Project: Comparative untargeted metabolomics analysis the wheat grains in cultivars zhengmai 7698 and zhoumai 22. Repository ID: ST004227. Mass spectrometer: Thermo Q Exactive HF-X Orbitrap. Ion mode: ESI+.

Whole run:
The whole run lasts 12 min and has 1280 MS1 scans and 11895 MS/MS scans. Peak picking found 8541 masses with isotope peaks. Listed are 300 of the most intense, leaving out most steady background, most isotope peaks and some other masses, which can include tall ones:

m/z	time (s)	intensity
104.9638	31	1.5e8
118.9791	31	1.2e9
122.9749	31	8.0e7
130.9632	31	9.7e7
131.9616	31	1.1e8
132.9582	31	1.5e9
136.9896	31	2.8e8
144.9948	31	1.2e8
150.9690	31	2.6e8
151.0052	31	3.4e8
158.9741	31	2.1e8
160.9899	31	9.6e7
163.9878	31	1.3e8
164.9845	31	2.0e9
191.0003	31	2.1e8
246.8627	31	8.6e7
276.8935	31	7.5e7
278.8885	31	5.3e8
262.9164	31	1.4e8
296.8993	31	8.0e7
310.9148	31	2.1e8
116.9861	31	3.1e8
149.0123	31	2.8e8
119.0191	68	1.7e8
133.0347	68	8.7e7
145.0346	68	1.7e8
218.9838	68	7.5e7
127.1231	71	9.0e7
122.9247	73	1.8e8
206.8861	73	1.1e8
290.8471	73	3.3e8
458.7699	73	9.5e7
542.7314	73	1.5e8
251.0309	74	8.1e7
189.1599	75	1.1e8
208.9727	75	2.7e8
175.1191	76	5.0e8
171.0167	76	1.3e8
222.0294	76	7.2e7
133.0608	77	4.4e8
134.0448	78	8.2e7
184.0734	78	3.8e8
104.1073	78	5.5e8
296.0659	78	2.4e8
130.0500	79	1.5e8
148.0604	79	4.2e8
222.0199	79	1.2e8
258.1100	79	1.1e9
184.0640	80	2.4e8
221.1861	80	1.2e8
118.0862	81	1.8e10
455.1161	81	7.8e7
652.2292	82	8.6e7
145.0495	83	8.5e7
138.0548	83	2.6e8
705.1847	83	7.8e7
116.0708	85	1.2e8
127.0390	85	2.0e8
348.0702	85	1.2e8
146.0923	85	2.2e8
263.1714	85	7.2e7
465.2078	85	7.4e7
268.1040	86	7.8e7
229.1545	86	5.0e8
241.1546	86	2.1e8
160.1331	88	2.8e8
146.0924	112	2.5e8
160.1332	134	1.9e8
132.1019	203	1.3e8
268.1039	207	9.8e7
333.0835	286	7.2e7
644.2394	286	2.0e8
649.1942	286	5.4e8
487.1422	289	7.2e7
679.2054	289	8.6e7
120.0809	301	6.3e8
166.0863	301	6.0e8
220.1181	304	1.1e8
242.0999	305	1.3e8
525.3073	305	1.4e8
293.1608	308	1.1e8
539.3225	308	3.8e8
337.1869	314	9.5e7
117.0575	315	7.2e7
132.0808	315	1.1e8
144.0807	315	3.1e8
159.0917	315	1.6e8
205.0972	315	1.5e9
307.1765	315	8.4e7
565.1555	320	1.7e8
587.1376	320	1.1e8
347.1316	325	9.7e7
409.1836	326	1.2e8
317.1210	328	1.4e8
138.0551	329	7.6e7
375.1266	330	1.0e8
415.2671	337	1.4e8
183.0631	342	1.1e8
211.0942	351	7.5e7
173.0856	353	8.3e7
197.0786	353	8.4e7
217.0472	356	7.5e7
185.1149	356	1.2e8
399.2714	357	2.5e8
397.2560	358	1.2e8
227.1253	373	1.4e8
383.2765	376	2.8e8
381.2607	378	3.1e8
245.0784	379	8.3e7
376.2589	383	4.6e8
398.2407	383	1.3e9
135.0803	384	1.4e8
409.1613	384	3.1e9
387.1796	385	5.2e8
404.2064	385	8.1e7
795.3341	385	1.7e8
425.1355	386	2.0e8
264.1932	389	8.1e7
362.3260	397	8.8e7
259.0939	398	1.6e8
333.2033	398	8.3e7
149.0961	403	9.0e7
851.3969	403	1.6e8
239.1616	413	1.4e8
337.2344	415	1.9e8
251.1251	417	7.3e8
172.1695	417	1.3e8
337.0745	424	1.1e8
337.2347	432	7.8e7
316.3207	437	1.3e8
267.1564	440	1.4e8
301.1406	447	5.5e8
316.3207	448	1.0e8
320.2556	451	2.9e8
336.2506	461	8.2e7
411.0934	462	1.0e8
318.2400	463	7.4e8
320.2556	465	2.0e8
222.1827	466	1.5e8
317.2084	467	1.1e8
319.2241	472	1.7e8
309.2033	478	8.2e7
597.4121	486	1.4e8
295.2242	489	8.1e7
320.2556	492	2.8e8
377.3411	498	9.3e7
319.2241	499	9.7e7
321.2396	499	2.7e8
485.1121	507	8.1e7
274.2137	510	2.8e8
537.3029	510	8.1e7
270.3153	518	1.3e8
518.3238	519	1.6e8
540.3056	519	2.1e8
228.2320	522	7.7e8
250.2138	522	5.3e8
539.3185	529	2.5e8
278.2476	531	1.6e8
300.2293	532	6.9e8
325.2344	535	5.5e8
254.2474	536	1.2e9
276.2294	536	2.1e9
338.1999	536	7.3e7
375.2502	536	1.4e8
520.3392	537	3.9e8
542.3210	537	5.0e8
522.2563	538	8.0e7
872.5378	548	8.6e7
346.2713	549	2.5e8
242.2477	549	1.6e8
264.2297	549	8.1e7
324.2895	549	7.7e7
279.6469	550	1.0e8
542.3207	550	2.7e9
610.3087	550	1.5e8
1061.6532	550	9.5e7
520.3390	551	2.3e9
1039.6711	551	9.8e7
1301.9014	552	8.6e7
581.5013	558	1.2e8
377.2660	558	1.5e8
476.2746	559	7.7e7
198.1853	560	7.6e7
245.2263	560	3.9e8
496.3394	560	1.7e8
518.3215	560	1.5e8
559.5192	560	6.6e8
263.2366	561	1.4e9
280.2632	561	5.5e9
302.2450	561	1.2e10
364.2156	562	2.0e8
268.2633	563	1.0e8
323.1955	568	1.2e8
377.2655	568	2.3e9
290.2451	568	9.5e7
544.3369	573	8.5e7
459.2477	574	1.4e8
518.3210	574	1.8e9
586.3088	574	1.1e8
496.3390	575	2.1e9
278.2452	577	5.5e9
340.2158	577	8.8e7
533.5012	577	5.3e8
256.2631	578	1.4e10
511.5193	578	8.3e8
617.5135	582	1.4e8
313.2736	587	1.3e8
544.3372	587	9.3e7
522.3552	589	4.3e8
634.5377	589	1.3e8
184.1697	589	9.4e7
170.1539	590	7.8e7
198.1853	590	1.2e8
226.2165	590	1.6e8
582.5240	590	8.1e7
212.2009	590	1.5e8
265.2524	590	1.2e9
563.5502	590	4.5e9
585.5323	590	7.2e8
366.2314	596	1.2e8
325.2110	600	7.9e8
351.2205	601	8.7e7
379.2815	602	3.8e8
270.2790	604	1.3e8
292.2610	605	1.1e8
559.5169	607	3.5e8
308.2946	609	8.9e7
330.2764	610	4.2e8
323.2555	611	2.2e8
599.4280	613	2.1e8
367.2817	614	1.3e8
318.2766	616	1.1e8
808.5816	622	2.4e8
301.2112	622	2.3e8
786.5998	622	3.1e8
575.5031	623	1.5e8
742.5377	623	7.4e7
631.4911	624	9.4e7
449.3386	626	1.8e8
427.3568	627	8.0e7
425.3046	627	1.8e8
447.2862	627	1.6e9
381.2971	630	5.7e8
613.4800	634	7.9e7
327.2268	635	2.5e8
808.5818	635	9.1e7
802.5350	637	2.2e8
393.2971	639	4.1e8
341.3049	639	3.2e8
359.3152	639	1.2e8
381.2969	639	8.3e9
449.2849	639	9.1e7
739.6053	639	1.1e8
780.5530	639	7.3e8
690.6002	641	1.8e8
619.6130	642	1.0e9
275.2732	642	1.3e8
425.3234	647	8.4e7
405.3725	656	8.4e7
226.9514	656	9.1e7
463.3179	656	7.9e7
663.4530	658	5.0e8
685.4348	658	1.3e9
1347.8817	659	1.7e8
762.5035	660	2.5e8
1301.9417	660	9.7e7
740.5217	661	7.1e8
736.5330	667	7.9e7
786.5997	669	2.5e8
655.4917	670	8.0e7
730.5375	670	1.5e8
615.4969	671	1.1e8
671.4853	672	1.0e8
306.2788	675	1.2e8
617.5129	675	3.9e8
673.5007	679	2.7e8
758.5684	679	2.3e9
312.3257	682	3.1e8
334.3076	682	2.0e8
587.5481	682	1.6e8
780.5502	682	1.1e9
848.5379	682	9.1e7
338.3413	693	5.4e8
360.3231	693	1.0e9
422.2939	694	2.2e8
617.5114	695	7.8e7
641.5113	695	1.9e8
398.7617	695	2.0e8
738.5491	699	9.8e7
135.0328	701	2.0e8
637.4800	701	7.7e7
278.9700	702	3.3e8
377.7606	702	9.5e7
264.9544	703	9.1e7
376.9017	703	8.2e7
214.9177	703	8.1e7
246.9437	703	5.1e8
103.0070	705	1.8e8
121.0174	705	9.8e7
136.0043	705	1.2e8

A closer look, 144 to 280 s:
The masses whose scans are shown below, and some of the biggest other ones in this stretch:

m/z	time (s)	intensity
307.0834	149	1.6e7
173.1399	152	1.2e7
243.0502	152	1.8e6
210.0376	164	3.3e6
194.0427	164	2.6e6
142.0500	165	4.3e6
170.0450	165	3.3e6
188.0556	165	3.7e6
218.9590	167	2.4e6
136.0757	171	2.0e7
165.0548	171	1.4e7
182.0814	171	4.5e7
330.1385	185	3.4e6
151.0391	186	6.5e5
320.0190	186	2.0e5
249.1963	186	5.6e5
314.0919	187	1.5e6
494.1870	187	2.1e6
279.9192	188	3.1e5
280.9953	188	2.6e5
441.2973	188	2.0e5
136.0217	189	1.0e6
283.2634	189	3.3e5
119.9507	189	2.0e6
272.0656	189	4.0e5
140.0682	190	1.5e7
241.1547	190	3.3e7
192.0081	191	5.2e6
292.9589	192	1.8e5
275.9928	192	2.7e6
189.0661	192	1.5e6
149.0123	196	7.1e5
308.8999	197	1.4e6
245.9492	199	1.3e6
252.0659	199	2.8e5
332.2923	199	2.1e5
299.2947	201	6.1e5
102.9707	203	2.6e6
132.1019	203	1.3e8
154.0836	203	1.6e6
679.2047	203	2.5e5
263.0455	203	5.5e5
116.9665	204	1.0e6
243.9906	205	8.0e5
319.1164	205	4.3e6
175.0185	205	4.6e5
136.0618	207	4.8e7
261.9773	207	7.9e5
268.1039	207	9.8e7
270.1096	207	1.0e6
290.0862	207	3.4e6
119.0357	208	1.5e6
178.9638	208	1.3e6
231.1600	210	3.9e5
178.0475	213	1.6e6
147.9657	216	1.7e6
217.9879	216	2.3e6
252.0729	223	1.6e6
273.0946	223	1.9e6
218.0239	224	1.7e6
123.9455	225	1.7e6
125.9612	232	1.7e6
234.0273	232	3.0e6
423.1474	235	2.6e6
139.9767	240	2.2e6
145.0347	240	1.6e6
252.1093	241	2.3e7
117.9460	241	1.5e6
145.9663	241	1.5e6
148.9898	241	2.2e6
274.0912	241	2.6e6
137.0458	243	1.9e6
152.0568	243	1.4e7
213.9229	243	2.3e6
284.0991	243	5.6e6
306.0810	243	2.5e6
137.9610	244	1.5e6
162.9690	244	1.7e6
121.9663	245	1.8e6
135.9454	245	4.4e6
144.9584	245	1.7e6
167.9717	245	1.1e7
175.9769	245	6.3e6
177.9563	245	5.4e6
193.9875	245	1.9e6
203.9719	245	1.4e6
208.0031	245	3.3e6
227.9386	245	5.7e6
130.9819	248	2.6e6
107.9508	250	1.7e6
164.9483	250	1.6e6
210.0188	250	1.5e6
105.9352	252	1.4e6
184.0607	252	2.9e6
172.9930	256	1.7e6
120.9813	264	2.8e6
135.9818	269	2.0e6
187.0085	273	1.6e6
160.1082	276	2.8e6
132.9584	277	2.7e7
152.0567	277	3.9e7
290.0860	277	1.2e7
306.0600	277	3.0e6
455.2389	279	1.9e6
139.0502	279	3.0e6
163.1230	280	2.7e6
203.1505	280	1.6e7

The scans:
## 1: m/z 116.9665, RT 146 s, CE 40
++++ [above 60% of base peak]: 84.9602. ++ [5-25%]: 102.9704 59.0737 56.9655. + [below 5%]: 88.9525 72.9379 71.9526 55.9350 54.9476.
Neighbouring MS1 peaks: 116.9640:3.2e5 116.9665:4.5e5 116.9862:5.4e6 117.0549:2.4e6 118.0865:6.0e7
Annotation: Likely inorganic or metal-containing ion. (p = 0.80) The spectrum may be mixed.

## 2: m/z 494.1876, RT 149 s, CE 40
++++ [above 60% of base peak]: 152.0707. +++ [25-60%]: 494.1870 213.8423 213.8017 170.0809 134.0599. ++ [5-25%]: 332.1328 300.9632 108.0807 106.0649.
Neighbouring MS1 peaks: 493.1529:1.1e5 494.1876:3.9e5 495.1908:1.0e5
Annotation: Best ion formula, uncertain: C20H32NO13+. (p = 0.51).
Peak formulas, by exact mass: 106.0649: C7H8N+ | 108.0807: C7H10N+ | 134.0599: C8H8NO+ | 152.0707: C8H10NO2+ | 170.0809: C8H12NO3+ | 494.1870: C20H32NO13+ (precursor)
Structure candidates for C20H31NO13 [M+H]+, most likely first: Cc1ncc(COC2OC(CO)C(OC3OC(CO)C(O)C(O)C3O)C(O)C2O)c(CO)c1O: 37% | other: 63%

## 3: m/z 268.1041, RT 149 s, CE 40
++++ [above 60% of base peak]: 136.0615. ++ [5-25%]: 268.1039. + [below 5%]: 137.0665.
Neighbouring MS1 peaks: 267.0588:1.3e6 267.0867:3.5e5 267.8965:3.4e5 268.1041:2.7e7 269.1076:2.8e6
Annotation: [M+H]+ of C10H13N5O4, probably Adenosine, Nc1ncnc2c1ncn2C1OC(CO)C(O)C1O. (p = 0.75).
Peak formulas, by exact mass: 136.0615: C5H6N5+ protonated adenine | 268.1039: C10H14N5O4+ (precursor)
Structure candidates for C10H13N5O4 [M+H]+, most likely first: Adenosine, Nc1ncnc2c1ncn2C1OC(CO)C(O)C1O: 75% | other: 25%

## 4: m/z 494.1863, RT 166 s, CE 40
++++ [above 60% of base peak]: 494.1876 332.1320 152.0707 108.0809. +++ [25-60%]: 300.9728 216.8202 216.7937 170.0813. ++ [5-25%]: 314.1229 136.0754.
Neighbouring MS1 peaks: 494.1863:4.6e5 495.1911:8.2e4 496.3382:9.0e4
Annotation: Likely formula C20H31NO13 ([M+H]+, ion C20H32NO13+). (p = 0.94).
Peak formulas, by exact mass: 108.0809: C7H10N+ | 136.0754: C8H10NO+ | 152.0707: C8H10NO2+ | 170.0813: C8H12NO3+ | 314.1229: C14H20NO7+ (loss of C6H12O6) | 494.1876: C20H32NO13+ (precursor)
Structure candidates for C20H31NO13 [M+H]+, most likely first: Cc1ncc(COC2OC(CO)C(OC3OC(CO)C(O)C(O)C3O)C(O)C2O)c(CO)c1O: 10% | Cc1ncc(COC2(COC3(CO)OC(CO)C(O)C3O)OC(CO)C(O)C2O)c(CO)c1O: 6% | Cc1ncc(CO)c(COC2OC(COC3OC(CO)C(O)C(O)C3O)C(O)C(O)C2O)c1O: 5% | Cc1ncc(COC2OC(CO)C(O)C(O)C2O)c(COC2OC(CO)C(O)C(O)C2O)c1O (in silico): 5% | other: 74%

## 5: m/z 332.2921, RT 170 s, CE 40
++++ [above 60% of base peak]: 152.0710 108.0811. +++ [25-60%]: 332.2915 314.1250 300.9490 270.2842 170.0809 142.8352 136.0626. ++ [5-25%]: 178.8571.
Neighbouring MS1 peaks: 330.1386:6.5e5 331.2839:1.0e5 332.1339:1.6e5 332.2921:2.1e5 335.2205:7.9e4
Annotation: Best ion formula, uncertain: C20H39NNaO+. Another ion of the same compound would help confirm this. Some main peaks are unassigned, so the spectrum may be mixed.

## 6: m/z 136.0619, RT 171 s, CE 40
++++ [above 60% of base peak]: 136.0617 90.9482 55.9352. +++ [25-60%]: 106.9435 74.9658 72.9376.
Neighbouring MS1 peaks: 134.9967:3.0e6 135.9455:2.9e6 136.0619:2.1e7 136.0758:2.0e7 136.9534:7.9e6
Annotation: This mass peaks at the same time as that of scan 3, whose fragments include this mass, so it may be a piece formed before the scan. From this scan alone: Best ion formula, uncertain: C5H6N5+. May be an in-source fragment. Some main peaks are unassigned, so the spectrum may be mixed. The spectrum may be mixed.

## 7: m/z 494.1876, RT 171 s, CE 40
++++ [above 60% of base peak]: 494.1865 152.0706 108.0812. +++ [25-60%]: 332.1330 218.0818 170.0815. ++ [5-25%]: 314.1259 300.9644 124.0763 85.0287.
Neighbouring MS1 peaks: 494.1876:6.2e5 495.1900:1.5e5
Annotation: Likely formula C20H31NO13 ([M+H]+, ion C20H32NO13+). (p = 0.96). Likely class: Pyridines and derivatives.
Peak formulas, by exact mass: 85.0287: C4H5O2+ | 108.0812: C7H10N+ | 124.0763: C7H10NO+ | 152.0706: C8H10NO2+ | 170.0815: C8H12NO3+ | 218.0818: C12H12NO3+ | 494.1865: C20H32NO13+ (precursor)
Structure candidates for C20H31NO13 [M+H]+, most likely first: Cc1ncc(COC2OC(CO)C(OC3OC(CO)C(O)C(O)C3O)C(O)C2O)c(CO)c1O: 10% | Cc1ncc(COC2(COC3(CO)OC(CO)C(O)C3O)OC(CO)C(O)C2O)c(CO)c1O: 6% | Cc1ncc(CO)c(COC2OC(COC3OC(CO)C(O)C(O)C3O)C(O)C(O)C2O)c1O: 5% | Cc1ncc(COC2OC(CO)C(O)C(O)C2O)c(COC2OC(CO)C(O)C(O)C2O)c1O (in silico): 5% | other: 74%

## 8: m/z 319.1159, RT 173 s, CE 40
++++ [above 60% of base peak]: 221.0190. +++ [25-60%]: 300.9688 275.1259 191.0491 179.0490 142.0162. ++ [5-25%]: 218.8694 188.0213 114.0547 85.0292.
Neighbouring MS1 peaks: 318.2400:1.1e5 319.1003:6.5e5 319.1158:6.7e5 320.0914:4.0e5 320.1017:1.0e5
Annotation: Precursor loses CO2 to 275.1259. Small ions: 114.0547 C5H8NO2+, 85.0292 C4H5O2+. No confident formula. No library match.

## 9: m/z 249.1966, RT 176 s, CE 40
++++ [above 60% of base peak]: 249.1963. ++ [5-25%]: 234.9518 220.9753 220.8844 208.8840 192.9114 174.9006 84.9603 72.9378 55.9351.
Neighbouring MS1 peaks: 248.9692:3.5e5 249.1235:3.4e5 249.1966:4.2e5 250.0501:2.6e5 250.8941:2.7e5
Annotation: Likely inorganic or metal-containing ion. (p = 0.80) The spectrum may be mixed.

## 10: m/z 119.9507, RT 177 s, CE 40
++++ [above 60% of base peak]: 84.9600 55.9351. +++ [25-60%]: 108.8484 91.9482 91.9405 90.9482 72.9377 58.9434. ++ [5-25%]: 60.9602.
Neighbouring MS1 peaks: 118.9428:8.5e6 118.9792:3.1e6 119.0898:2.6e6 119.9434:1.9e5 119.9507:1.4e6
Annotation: Likely inorganic or metal-containing ion. (p = 0.80) The spectrum may be mixed.

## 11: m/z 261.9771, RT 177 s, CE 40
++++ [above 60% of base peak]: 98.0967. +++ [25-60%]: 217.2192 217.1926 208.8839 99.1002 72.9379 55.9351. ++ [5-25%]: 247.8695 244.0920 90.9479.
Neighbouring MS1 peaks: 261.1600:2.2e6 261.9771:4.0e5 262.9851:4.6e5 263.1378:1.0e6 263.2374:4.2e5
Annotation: Likely inorganic or metal-containing ion. (p = 0.80) The spectrum may be mixed.

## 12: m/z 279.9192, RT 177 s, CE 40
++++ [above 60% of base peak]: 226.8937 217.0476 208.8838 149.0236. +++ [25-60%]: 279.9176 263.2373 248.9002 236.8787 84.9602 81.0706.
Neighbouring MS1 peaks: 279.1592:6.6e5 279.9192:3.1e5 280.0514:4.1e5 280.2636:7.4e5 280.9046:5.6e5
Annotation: No confident formula. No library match. The spectrum may be mixed.

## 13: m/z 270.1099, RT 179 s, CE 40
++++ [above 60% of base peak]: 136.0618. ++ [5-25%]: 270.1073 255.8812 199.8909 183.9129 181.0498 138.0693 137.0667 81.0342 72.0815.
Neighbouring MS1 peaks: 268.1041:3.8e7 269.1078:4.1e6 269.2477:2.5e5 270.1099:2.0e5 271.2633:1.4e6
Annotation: Small ions: 81.0342 C5H5O+, 72.0815 C4H10N+. No confident formula. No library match. The spectrum may be mixed.

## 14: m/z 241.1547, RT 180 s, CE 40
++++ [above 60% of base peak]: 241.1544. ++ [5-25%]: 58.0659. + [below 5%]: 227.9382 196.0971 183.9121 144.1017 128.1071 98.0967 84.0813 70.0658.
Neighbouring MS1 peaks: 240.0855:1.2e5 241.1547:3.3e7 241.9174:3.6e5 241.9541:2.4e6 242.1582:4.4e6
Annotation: Composition C12H21N2O3+; not identified further. (p = 1.00).
Peak formulas, by exact mass: 58.0659: C3H8N+ (loss of C9H13NO3) | 70.0658: C4H8N+ (loss of C8H13NO3) | 84.0813: C5H10N+ (loss of C7H11NO3) | 98.0967: C6H12N+ (loss of C6H9NO3) | 128.1071: C7H14NO+ (loss of C5H7NO2) | 144.1017: C7H14NO2+ (loss of C5H7NO) | 196.0971: C10H14NO3+ (loss of C2H7N) | 241.1544: C12H21N2O3+ (precursor)

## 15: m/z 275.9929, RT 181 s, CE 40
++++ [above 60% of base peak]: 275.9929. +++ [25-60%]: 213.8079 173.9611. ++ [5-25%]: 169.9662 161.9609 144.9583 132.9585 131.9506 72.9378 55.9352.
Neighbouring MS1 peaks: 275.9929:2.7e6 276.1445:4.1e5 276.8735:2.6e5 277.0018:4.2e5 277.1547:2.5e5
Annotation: Likely inorganic or metal-containing ion. (p = 0.80)

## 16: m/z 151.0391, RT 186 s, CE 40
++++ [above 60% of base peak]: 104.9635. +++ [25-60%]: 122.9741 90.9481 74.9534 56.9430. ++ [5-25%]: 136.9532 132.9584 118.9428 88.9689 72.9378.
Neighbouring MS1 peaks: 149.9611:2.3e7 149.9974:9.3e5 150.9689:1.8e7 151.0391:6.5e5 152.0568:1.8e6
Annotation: Likely inorganic or metal-containing ion. (p = 0.80) The spectrum may be mixed.

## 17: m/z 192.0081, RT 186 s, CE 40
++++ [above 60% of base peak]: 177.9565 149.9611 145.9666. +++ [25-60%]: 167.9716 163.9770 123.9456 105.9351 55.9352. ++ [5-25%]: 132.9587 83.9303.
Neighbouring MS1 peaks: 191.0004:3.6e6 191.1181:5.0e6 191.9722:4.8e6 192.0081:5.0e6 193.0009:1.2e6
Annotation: Likely inorganic or metal-containing ion. (p = 0.80) The spectrum may be mixed.

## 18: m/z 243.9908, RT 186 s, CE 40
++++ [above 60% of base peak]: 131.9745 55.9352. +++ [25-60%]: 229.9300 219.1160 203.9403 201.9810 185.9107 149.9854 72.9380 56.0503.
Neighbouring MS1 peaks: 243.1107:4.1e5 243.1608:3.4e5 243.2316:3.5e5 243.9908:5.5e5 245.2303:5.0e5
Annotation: Likely inorganic or metal-containing ion. (p = 0.80)

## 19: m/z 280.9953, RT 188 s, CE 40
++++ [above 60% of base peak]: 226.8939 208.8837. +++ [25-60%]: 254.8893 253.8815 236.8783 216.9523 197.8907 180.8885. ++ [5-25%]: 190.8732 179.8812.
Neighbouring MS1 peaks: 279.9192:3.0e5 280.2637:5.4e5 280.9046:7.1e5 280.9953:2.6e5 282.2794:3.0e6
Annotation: Likely inorganic or metal-containing ion. (p = 0.80) The spectrum may be mixed.

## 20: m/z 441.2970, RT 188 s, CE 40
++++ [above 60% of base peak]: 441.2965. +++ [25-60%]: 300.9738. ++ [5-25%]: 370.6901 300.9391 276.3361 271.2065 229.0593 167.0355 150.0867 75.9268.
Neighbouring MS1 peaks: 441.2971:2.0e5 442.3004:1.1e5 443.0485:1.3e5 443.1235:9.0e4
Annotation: Composition C26H42NaO4+; not identified further. Another ion of the same compound would help confirm this.

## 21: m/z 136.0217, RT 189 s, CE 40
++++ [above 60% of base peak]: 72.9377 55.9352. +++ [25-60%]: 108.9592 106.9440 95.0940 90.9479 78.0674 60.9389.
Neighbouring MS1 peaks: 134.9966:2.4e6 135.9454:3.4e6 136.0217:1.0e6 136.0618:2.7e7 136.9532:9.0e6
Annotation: Likely inorganic or metal-containing ion. (p = 0.80) The spectrum may be mixed.

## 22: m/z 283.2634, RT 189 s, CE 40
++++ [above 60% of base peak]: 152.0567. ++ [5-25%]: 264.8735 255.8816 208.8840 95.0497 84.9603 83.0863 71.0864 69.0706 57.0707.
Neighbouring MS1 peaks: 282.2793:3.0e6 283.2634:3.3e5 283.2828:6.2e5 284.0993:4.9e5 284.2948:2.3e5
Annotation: Best ion formula, uncertain: C18H35O2+. The call may need more than this one scan. Some main peaks are unassigned, so the spectrum may be mixed. The spectrum may be mixed.

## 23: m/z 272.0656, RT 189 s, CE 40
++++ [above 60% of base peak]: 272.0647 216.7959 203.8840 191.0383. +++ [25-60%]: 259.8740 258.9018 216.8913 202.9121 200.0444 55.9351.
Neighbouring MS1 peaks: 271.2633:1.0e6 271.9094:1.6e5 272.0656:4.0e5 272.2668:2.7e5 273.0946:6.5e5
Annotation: No confident formula. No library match. The spectrum may be mixed.

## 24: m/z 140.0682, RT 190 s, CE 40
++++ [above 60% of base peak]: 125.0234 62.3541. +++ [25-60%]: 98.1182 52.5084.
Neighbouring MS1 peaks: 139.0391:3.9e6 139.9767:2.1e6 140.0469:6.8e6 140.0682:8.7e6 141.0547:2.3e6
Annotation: Best ion formula, uncertain: C5H11NNaO2+. May be an in-source fragment. Some main peaks are unassigned, so the spectrum may be mixed. The spectrum may be mixed.

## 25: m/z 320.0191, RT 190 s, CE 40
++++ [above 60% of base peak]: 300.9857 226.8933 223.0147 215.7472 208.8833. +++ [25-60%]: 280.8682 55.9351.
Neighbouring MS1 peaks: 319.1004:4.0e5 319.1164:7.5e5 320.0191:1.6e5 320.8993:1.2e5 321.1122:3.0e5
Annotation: Likely inorganic or metal-containing ion. (p = 0.65)

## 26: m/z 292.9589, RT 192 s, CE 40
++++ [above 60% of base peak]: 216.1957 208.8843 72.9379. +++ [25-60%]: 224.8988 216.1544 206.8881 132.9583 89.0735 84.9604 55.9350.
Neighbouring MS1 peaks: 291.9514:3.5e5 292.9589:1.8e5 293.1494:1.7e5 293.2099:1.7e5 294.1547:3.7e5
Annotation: Likely inorganic or metal-containing ion. (p = 0.65) The spectrum may be mixed.

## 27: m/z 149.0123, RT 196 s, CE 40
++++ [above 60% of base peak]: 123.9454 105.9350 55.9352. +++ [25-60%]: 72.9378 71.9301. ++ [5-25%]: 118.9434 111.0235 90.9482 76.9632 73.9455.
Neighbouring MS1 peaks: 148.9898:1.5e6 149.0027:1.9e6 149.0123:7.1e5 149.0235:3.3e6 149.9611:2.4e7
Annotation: Likely inorganic or metal-containing ion. (p = 0.80) The spectrum may be mixed.

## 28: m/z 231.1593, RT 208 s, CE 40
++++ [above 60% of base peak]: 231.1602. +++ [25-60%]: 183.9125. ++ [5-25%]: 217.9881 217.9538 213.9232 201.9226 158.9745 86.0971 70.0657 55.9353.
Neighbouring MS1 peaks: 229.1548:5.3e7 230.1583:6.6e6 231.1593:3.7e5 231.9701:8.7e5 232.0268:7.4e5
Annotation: Small ions: 86.0971 C5H12N+, 70.0657 C4H8N+. Commonly read as 86.0971 (leucine or isoleucine immonium), 70.0657 (proline immonium), though other structures fit. No confident formula. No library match. The spectrum may be mixed.

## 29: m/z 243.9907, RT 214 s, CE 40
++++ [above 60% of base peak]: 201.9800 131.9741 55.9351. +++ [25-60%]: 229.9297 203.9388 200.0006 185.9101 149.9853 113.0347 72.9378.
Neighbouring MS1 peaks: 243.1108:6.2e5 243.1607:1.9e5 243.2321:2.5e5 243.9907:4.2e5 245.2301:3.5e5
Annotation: Likely inorganic or metal-containing ion. (p = 0.80)

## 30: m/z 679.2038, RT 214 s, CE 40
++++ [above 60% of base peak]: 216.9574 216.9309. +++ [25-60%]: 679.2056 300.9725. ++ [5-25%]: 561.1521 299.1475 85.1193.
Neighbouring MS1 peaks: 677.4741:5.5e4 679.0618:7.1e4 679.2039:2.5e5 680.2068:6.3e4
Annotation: Ranked ion formulas (unconfirmed): C30H42NaO12P2+, score 0.11. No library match.

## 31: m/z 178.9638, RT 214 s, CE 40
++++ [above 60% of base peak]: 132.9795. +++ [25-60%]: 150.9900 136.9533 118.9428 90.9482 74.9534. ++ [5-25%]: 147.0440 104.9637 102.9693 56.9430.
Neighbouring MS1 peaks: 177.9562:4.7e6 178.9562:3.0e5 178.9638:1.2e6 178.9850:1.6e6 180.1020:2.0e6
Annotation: Likely inorganic or metal-containing ion. (p = 0.80) The spectrum may be mixed.

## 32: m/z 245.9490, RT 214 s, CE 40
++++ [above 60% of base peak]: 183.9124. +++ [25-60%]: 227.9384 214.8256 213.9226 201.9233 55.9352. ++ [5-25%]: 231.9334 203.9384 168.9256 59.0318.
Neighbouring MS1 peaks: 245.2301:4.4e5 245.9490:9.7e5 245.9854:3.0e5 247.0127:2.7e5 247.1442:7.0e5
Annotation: Likely inorganic or metal-containing ion. (p = 0.80)

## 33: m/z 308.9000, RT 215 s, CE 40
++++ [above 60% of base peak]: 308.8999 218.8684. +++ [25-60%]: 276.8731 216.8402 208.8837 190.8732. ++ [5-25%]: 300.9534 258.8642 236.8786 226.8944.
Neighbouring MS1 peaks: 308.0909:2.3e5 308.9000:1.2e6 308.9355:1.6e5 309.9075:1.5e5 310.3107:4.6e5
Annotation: Likely inorganic or metal-containing ion. (p = 0.80)

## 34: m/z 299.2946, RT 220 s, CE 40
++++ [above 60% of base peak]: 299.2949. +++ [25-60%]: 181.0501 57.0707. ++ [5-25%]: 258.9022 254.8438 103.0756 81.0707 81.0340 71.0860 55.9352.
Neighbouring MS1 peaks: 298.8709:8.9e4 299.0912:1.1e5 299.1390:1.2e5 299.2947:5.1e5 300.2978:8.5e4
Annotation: Best ion formula, uncertain: C19H39O2+.

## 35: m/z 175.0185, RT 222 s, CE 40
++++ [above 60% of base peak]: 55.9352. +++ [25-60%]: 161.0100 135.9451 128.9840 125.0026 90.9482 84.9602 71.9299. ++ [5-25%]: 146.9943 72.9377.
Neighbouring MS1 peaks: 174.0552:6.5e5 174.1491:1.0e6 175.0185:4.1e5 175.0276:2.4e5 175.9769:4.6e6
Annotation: Likely inorganic or metal-containing ion. (p = 0.80) The spectrum may be mixed.

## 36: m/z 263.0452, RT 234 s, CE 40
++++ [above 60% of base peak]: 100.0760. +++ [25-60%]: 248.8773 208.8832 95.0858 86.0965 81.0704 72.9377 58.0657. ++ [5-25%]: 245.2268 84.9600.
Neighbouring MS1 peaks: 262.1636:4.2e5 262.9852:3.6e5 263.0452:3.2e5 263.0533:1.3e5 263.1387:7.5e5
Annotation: Small ions: 100.0760 C5H10NO+, 81.0704 C6H9+, 58.0657 C3H8N+. No confident formula. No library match. The spectrum may be mixed.

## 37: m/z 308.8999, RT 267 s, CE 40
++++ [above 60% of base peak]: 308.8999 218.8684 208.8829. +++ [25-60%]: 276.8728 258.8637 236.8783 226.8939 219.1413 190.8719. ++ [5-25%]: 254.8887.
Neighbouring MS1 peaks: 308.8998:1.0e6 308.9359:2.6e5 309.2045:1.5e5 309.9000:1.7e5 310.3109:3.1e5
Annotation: Likely inorganic or metal-containing ion. (p = 0.80)

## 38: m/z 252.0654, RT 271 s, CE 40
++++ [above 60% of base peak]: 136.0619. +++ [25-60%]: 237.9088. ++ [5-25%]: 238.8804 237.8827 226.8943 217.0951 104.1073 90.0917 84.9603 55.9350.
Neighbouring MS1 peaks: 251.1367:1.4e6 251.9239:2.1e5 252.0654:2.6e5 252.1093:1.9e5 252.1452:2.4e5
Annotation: Small ions: 104.1073 C5H14NO+, 90.0917 C4H12NO+. Commonly read as 104.1073 (choline), though other structures fit. No confident formula. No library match. The spectrum may be mixed.

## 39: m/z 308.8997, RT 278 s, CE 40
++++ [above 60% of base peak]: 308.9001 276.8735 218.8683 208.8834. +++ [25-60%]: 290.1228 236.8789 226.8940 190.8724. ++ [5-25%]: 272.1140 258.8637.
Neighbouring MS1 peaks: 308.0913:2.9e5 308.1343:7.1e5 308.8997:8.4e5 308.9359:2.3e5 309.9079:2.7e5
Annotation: Likely inorganic or metal-containing ion. (p = 0.80)

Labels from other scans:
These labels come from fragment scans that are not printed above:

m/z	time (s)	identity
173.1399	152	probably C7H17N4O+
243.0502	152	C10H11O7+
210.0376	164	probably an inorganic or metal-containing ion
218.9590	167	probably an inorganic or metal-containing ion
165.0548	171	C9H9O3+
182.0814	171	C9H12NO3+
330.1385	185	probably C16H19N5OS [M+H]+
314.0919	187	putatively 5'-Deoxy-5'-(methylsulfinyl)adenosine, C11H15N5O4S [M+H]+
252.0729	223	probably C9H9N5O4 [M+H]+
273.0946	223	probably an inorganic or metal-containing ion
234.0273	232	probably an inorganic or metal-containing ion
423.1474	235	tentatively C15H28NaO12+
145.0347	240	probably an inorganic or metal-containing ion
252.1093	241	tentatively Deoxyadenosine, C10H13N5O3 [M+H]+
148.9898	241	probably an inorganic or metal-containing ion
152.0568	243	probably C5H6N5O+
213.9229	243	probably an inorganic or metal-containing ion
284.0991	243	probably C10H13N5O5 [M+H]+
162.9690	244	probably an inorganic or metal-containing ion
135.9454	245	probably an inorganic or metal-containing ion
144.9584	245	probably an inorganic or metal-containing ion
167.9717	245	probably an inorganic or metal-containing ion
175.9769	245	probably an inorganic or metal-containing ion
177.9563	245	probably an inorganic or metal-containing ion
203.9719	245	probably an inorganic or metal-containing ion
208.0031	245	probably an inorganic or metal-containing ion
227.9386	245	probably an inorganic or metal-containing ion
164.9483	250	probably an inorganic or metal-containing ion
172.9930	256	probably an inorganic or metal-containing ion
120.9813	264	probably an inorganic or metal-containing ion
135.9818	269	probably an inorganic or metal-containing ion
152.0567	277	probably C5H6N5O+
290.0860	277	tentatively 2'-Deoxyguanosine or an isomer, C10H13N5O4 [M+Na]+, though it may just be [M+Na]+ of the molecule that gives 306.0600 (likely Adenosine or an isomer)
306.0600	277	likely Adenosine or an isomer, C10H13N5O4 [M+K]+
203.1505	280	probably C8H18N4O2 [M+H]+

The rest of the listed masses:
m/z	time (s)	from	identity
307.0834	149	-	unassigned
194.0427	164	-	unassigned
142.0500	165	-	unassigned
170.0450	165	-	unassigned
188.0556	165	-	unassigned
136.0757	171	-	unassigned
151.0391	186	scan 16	probably an inorganic or metal-containing ion
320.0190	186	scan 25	probably an inorganic or metal-containing ion
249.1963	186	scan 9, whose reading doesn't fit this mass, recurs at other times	unassigned (perhaps background, or a peak's tail)
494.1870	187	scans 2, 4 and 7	probably C20H31NO13 [M+H]+
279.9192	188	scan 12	unassigned
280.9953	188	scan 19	probably an inorganic or metal-containing ion
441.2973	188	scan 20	probably C26H42NaO4+
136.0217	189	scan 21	probably an inorganic or metal-containing ion
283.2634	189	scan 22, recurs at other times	tentatively C18H35O2+ (the spectrum may be mixed) (perhaps background, or a peak's tail)
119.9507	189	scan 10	probably an inorganic or metal-containing ion
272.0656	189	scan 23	unassigned
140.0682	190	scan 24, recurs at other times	tentatively C5H11NNaO2+ (the spectrum may be mixed) (perhaps background, or a peak's tail)
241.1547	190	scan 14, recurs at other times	C12H21N2O3+ (perhaps background, or a peak's tail)
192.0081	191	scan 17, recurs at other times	probably an inorganic or metal-containing ion (perhaps background, or a peak's tail)
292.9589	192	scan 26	probably an inorganic or metal-containing ion
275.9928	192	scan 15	probably an inorganic or metal-containing ion
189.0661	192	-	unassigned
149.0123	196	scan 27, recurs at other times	probably an inorganic or metal-containing ion (perhaps background, or a peak's tail)
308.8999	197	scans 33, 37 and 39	probably an inorganic or metal-containing ion
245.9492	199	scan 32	probably an inorganic or metal-containing ion
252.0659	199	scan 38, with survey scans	probably an isotope peak of 251.0640
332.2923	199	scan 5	tentatively C20H39NNaO+ (the spectrum may be mixed)
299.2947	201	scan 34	tentatively C19H39O2+
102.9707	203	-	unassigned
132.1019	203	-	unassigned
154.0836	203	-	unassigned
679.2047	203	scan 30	unassigned
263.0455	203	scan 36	unassigned
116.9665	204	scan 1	probably an inorganic or metal-containing ion
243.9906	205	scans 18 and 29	probably an inorganic or metal-containing ion
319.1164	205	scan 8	unassigned
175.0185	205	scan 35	probably an inorganic or metal-containing ion
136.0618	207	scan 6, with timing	C5H6N5+, probably an in-source fragment of the molecule that gives 268.1039 (likely Adenosine)
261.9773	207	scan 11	probably an inorganic or metal-containing ion
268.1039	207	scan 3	likely Adenosine, C10H13N5O4 [M+H]+
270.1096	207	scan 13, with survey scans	probably an isotope peak of 268.1039
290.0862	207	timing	probably [M+Na]+ of the molecule that gives 268.1039 (likely Adenosine)
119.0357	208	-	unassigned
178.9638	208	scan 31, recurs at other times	probably an inorganic or metal-containing ion (perhaps background, or a peak's tail)
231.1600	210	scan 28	unassigned
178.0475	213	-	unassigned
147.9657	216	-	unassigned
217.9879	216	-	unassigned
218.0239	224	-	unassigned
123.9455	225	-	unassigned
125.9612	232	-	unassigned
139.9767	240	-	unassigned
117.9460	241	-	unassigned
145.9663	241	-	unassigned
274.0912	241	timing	probably [M+Na]+ of the molecule that gives 252.1093 (tentatively Deoxyadenosine)
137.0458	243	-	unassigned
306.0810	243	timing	probably [M+Na]+ of the molecule that gives 284.0991 (C10H13N5O5)
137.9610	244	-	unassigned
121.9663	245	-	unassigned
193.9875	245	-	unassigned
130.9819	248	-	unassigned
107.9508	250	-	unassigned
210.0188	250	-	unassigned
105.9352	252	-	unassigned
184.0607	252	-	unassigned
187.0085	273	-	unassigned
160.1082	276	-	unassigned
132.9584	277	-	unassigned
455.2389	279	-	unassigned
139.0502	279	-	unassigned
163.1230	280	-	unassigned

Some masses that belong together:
- At 207 s, 3 masses probably come from one molecule, likely Adenosine (C10H13N5O4): 268.1039 [M+H]+, 290.0862 [M+Na]+ and 136.0618 fragment.
- At 241 s, 2 masses probably come from one molecule, tentatively Deoxyadenosine (C10H13N5O3): 252.1093 [M+H]+ and 274.0912 [M+Na]+.
- At 243 s, 2 masses probably come from one molecule, C10H13N5O5: 284.0991 [M+H]+ and 306.0810 [M+Na]+.